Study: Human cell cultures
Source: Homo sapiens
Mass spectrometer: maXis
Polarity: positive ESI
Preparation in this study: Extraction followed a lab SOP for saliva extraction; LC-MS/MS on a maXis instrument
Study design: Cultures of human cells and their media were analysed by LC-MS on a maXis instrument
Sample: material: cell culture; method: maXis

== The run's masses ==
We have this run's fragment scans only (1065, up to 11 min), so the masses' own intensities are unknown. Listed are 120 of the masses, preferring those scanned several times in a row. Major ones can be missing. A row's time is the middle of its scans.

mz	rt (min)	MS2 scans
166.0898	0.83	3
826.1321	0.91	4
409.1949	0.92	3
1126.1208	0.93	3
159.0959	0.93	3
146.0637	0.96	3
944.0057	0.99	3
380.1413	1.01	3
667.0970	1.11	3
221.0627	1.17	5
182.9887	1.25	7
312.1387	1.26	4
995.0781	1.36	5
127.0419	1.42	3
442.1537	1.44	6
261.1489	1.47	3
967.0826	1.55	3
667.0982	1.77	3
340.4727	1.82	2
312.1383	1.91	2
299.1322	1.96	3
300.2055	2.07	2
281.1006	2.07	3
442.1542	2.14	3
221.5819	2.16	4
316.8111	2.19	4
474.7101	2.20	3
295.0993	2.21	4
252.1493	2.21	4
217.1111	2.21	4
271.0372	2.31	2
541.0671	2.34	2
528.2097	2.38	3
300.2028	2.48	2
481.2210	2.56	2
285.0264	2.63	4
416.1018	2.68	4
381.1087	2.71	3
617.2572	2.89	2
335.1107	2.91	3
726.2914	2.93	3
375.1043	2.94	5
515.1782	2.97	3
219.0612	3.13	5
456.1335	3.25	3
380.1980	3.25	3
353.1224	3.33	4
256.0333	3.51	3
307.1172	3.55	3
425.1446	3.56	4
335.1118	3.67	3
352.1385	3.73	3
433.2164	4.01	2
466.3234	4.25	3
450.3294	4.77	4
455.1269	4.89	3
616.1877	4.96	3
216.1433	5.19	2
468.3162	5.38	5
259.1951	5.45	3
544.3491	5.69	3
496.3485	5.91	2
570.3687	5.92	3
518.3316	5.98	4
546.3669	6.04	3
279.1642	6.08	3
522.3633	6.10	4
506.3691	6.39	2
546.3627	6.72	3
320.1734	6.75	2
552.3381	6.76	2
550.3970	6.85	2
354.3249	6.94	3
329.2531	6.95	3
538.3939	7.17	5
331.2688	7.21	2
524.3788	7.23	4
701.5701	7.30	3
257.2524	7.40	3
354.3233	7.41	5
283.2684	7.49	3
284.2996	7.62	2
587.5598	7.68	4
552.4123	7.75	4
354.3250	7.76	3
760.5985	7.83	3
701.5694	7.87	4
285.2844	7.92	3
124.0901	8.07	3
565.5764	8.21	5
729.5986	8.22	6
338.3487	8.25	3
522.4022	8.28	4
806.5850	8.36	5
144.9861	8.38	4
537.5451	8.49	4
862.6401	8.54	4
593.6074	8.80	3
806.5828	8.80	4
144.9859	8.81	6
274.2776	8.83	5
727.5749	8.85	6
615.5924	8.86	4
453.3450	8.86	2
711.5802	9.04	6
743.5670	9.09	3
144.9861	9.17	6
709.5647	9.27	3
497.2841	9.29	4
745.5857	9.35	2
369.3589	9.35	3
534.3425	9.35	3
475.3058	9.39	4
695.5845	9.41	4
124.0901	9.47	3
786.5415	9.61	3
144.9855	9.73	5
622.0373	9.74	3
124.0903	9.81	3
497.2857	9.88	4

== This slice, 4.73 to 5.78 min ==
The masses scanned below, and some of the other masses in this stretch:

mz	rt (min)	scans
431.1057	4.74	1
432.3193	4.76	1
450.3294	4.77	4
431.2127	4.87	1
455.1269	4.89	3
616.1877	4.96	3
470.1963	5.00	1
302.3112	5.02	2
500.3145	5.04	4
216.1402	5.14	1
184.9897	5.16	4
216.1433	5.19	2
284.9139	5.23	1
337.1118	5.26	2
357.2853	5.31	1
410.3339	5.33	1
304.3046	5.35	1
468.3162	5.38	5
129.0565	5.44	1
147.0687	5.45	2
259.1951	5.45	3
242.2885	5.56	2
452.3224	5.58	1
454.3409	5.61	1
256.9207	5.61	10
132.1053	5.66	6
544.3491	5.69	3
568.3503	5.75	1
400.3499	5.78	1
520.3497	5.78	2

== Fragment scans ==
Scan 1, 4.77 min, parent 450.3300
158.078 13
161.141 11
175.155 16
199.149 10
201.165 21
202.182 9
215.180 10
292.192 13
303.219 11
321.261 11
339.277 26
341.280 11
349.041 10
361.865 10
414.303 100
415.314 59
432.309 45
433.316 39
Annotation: Ion C26H44NO5+, likely [M+H]+ of C26H43NO5; structure open. This scan alone may not settle the call. Confidence 0.84.
Peaks:
  199.149 = C15H19+
  201.165 = C15H21+
  202.182 = C11H24NO2+
  215.180 = C16H23+
  292.192 = C17H26NO3+ (C9H18O2 lost)
  303.219 = C16H31O5+ (C10H13N lost)
  321.261 = C24H33+
  414.303 = C26H40NO3+ (2 H2O lost)
  432.309 = C26H42NO4+ (H2O lost)

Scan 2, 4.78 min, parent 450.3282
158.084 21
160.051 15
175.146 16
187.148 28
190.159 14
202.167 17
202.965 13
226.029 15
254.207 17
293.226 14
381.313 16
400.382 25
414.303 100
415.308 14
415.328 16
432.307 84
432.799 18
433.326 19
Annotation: [M+H]+ of C26H43NO5; a weak lead is Glycohyodeoxycholic acid, CC(CCC(=O)NCC(=O)O)C1CCC2C3CC(O)C4CC(O)CCC4(C)C3CCC12C or something close to it.

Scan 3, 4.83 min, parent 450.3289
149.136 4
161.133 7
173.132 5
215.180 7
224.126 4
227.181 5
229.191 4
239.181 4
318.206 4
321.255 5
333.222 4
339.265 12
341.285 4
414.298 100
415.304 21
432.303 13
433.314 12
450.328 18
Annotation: [M+H]+ of C26H43NO5; a weak lead is glycodeoxycholic acid, CC(CCC(=O)NCC(=O)O)C1CCC2C3CCC4CC(O)CCC4(C)C3CC(O)C12C or something close to it. Confidence 0.70. Likely class: Steroids and steroid derivatives.
Ranked candidates for C26H43NO5 [M+H]+:
  glycodeoxycholic acid, CC(CCC(=O)NCC(=O)O)C1CCC2C3CCC4CC(O)CCC4(C)C3CC(O)C12C, p=38%
  other, p=62%
Peaks:
  161.133 = C12H17+
  173.132 = C13H17+
  215.180 = C16H23+
  227.181 = C17H23+
  239.181 = C18H23+
  318.206 = C19H28NO3+ (C7H16O2 lost)
  321.255 = C24H33+
  333.222 = C24H29O+
  341.285 = C24H37O+ (C2H7NO4 lost)
  414.298 = C26H40NO3+ (2 H2O lost)
  450.328 = precursor

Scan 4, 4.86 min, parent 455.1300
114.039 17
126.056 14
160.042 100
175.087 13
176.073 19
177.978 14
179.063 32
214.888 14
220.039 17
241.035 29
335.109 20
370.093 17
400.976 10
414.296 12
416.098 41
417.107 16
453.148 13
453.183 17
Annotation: [M+H]+ of C23H22N2O6S; a weak lead is Carfecillin, CC1(C)SC2C(NC(=O)C(C(=O)Oc3ccccc3)c3ccccc3)C(=O)N2C1C(=O)O or something close to it. Confidence 0.67.
Peaks:
  114.039 = C5H8NS+
  126.056 = C6H8NO2+
  160.042 = C6H10NO2S+
  175.087 = C10H11N2O+
  241.035 = C14H9O2S+

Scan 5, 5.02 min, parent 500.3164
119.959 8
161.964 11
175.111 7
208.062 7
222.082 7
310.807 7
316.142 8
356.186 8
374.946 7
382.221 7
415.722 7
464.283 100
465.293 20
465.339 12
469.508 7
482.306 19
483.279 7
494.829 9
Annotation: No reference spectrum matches. No formula scored well. Precursor loses H2O to 482.306.

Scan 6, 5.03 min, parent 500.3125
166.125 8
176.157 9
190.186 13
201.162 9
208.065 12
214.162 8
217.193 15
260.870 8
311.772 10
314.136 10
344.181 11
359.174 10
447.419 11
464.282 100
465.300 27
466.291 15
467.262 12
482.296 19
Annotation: Best ion formula, uncertain: C26H46NO6S+. Confidence 0.84. Likely class: Steroids and steroid derivatives.
Ranked candidates for C26H45NO6S [M+H]+:
  Taurodeoxycholic acid, CC(CCC(=O)NCCS(=O)(=O)O)C1CCC2C3CCC4CC(O)CCC4(C)C3CC(O)C12C, p=19%
  Taurochenodeoxycholic acid, CC(CCC(=O)NCCS(=O)(=O)O)C1CCC2C3C(O)CC4CC(O)CCC4(C)C3CCC12C, p=4%
  other, p=77%
Peaks:
  208.065 = C7H14NO4S+
  464.282 = C26H42NO4S+ (2 H2O lost)
  482.296 = C26H44NO5S+ (H2O lost)

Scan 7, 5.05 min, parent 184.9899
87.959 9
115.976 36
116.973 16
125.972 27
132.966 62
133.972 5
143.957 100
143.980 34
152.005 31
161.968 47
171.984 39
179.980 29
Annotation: Reads as inorganic or metal-containing ion. This scan alone may not settle the call. Confidence 0.71.

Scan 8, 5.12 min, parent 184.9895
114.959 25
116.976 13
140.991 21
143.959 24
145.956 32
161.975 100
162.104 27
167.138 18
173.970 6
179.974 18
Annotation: Reads as inorganic or metal-containing ion. This scan alone may not settle the call. Confidence 0.76.

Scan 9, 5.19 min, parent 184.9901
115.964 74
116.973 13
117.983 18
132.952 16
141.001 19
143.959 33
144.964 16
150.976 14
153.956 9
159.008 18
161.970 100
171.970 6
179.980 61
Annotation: Reads as inorganic or metal-containing ion. This scan alone may not settle the call. Confidence 0.69.

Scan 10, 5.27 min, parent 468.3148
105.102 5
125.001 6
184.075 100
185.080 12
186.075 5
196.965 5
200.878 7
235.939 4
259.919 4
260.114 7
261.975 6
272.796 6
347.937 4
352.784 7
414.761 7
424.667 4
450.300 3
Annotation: Best ion formula, uncertain: C22H47NO7P+. This scan alone may not settle the call. Confidence 0.90.
Peaks:
  125.001 = C2H6O4P+
  186.075 = C8H12NO4+

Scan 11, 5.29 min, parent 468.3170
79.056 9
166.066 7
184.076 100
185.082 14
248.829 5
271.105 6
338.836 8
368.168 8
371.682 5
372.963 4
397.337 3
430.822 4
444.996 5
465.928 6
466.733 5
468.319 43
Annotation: Best ion formula, uncertain: C22H47NO7P+. Confidence 0.89. Likely class: Glycerophospholipids. This scan alone may not settle the call.
Peaks:
  79.056 = C6H7+
  166.066 = C12H8N+
  185.082 = C9H13O4+

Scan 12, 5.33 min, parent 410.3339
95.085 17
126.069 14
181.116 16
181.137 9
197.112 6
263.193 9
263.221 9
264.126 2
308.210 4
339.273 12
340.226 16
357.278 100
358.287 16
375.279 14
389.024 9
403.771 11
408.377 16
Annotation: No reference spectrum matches. Formula candidates: C24H44NO4+ 0.15.

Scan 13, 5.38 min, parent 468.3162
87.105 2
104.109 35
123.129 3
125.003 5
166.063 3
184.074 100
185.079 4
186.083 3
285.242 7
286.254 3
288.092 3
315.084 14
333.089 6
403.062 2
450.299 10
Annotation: The ion is C22H47NO7P+. Confidence 0.91. Likely class: Glycerophospholipids.
Peaks:
  184.074 = C5H15NO4P+
  285.242 = C17H33O3+ (C5H14NO4P lost)
  450.299 = C22H45NO6P+ (H2O lost)

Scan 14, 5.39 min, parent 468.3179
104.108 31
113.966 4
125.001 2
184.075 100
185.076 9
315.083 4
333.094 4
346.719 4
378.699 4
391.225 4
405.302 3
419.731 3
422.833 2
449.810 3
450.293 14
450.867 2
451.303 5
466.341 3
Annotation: The ion is C22H47NO7P+. Confidence 0.91. Likely class: Glycerophospholipids.
Peaks:
  104.108 = C5H14NO+

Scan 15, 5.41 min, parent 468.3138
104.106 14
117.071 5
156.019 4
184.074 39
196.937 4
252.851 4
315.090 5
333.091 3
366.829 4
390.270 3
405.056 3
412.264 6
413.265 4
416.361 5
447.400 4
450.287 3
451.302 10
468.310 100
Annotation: Level 3: LPC 14:0 | C22H46NO7P | [M+H]+.
Peaks:
  104.106 = C5H14NO+
  117.071 = C9H9+
  184.074 = C5H15NO4P+
  413.265 = C19H42O7P+ (C3H5N lost)
  468.310 = precursor

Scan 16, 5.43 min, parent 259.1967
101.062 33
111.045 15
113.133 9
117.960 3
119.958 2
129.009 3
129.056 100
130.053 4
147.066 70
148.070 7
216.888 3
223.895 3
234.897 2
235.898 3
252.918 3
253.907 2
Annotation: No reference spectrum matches. No formula scored well. By mass alone: 113.133 C8H17+.

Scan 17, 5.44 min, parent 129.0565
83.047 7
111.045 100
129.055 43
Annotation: Best ion formula, uncertain: C6H9O3+. Possibly formed in the source. Confidence 0.85.
Peaks:
  111.045 = C6H7O2+ (H2O lost)
  129.055 = precursor

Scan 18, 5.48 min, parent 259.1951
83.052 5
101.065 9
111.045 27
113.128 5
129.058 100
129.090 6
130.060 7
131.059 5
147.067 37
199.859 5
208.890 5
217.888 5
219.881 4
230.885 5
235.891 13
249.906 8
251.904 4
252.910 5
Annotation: The ion is C14H27O4+. This scan alone may not settle the call. Some main peaks are unassigned, so the spectrum may be mixed.

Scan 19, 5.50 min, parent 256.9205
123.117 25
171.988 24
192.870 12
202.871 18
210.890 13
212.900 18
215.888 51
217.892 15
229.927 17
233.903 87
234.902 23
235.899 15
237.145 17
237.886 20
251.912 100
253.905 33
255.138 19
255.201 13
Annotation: Reads as inorganic or metal-containing ion. This scan alone may not settle the call. Confidence 0.54.

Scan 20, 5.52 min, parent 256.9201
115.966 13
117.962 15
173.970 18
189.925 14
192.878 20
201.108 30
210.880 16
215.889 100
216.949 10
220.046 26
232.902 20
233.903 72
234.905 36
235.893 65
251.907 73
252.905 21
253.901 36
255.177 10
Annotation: Reads as inorganic or metal-containing ion. This scan alone may not settle the call. Confidence 0.66.

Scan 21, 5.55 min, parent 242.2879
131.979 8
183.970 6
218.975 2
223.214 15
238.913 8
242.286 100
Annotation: Best ion formula, uncertain: C16H36N+. This scan alone may not settle the call.

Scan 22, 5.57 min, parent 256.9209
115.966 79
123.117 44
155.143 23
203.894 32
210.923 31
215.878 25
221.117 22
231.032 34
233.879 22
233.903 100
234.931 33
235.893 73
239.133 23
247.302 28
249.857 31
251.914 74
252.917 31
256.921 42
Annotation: Reads as inorganic or metal-containing ion. This scan alone may not settle the call. Confidence 0.53.

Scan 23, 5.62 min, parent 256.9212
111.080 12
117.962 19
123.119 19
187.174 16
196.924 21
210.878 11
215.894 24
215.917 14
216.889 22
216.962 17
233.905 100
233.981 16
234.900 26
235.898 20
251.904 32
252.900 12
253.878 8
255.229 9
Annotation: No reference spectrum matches. No formula scored well. Precursor loses C2H6O to 210.878.

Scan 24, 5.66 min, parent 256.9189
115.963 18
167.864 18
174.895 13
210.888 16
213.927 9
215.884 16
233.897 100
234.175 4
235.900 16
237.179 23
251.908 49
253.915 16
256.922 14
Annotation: Reads as inorganic or metal-containing ion. This scan alone may not settle the call. Confidence 0.66.

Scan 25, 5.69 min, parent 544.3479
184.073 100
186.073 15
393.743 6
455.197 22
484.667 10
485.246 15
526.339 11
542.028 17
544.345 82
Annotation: Ion C28H51NO7P+, likely [M+H]+ of C28H50NO7P; structure open. Confidence 0.73. Likely class: Glycerophospholipids.
Peaks:
  184.073 = C5H15NO4P+
  544.345 = precursor

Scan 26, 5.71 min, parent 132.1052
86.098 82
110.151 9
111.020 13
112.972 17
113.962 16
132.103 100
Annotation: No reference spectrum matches. No formula scored well. Precursor loses CH2O2 to 86.098. By mass alone: 86.098 C5H12N+. Often a marker: 86.098 (leucine or isoleucine immonium); isomers are possible.

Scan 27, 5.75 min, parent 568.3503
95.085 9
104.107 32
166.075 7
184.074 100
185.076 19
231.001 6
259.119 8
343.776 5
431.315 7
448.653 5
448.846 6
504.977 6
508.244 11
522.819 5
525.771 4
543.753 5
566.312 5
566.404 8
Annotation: Tentatively the lipid LPC 22:6 (C30H50NO7P, [M+H]+). This scan alone may not settle the call. Confidence 0.52.
Peaks:
  95.085 = C7H11+
  104.107 = C5H14NO+
  184.074 = C5H15NO4P+
  431.315 = C27H43O4+ (C3H8NO3P lost)

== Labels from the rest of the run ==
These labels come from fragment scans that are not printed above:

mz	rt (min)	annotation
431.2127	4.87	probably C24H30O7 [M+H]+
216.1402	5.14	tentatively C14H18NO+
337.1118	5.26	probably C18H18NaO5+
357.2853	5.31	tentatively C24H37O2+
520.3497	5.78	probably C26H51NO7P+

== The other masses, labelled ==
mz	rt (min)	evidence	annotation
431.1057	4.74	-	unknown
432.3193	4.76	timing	probably [M+H-H2O]+ of the molecule that gives 450.3294 (tentatively Glycohyodeoxycholic acid or an isomer)
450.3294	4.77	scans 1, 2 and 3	tentatively Glycohyodeoxycholic acid or an isomer, C26H43NO5 [M+H]+
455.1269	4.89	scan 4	tentatively Carfecillin or an isomer, C23H22N2O6S [M+H]+
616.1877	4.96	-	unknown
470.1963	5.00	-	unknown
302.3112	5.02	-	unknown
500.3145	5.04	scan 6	tentatively C26H46NO6S+
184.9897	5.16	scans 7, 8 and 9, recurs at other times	probably an inorganic or metal-containing ion (perhaps background, or a peak's tail)
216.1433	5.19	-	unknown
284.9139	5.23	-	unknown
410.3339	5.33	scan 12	unknown
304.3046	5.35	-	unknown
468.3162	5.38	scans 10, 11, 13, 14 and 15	LPC 14:0, C22H46NO7P [M+H]+
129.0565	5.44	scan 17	tentatively C6H9O3+
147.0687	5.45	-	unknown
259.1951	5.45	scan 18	probably C14H27O4+ (the spectrum may be mixed)
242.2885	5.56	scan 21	tentatively C16H36N+
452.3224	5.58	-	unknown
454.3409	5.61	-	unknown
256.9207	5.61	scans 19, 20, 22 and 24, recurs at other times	probably an inorganic or metal-containing ion (perhaps background, or a peak's tail)
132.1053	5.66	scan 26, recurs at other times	unknown (perhaps background, or a peak's tail)
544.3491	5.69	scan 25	probably C28H50NO7P [M+H]+
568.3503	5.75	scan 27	tentatively LPC 22:6, C30H50NO7P [M+H]+
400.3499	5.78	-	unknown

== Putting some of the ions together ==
- At 4.77 min, 2 masses probably come from one molecule, tentatively Glycohyodeoxycholic acid or an isomer (C26H43NO5): 450.3294 [M+H]+ and 432.3193 [M+H-H2O]+.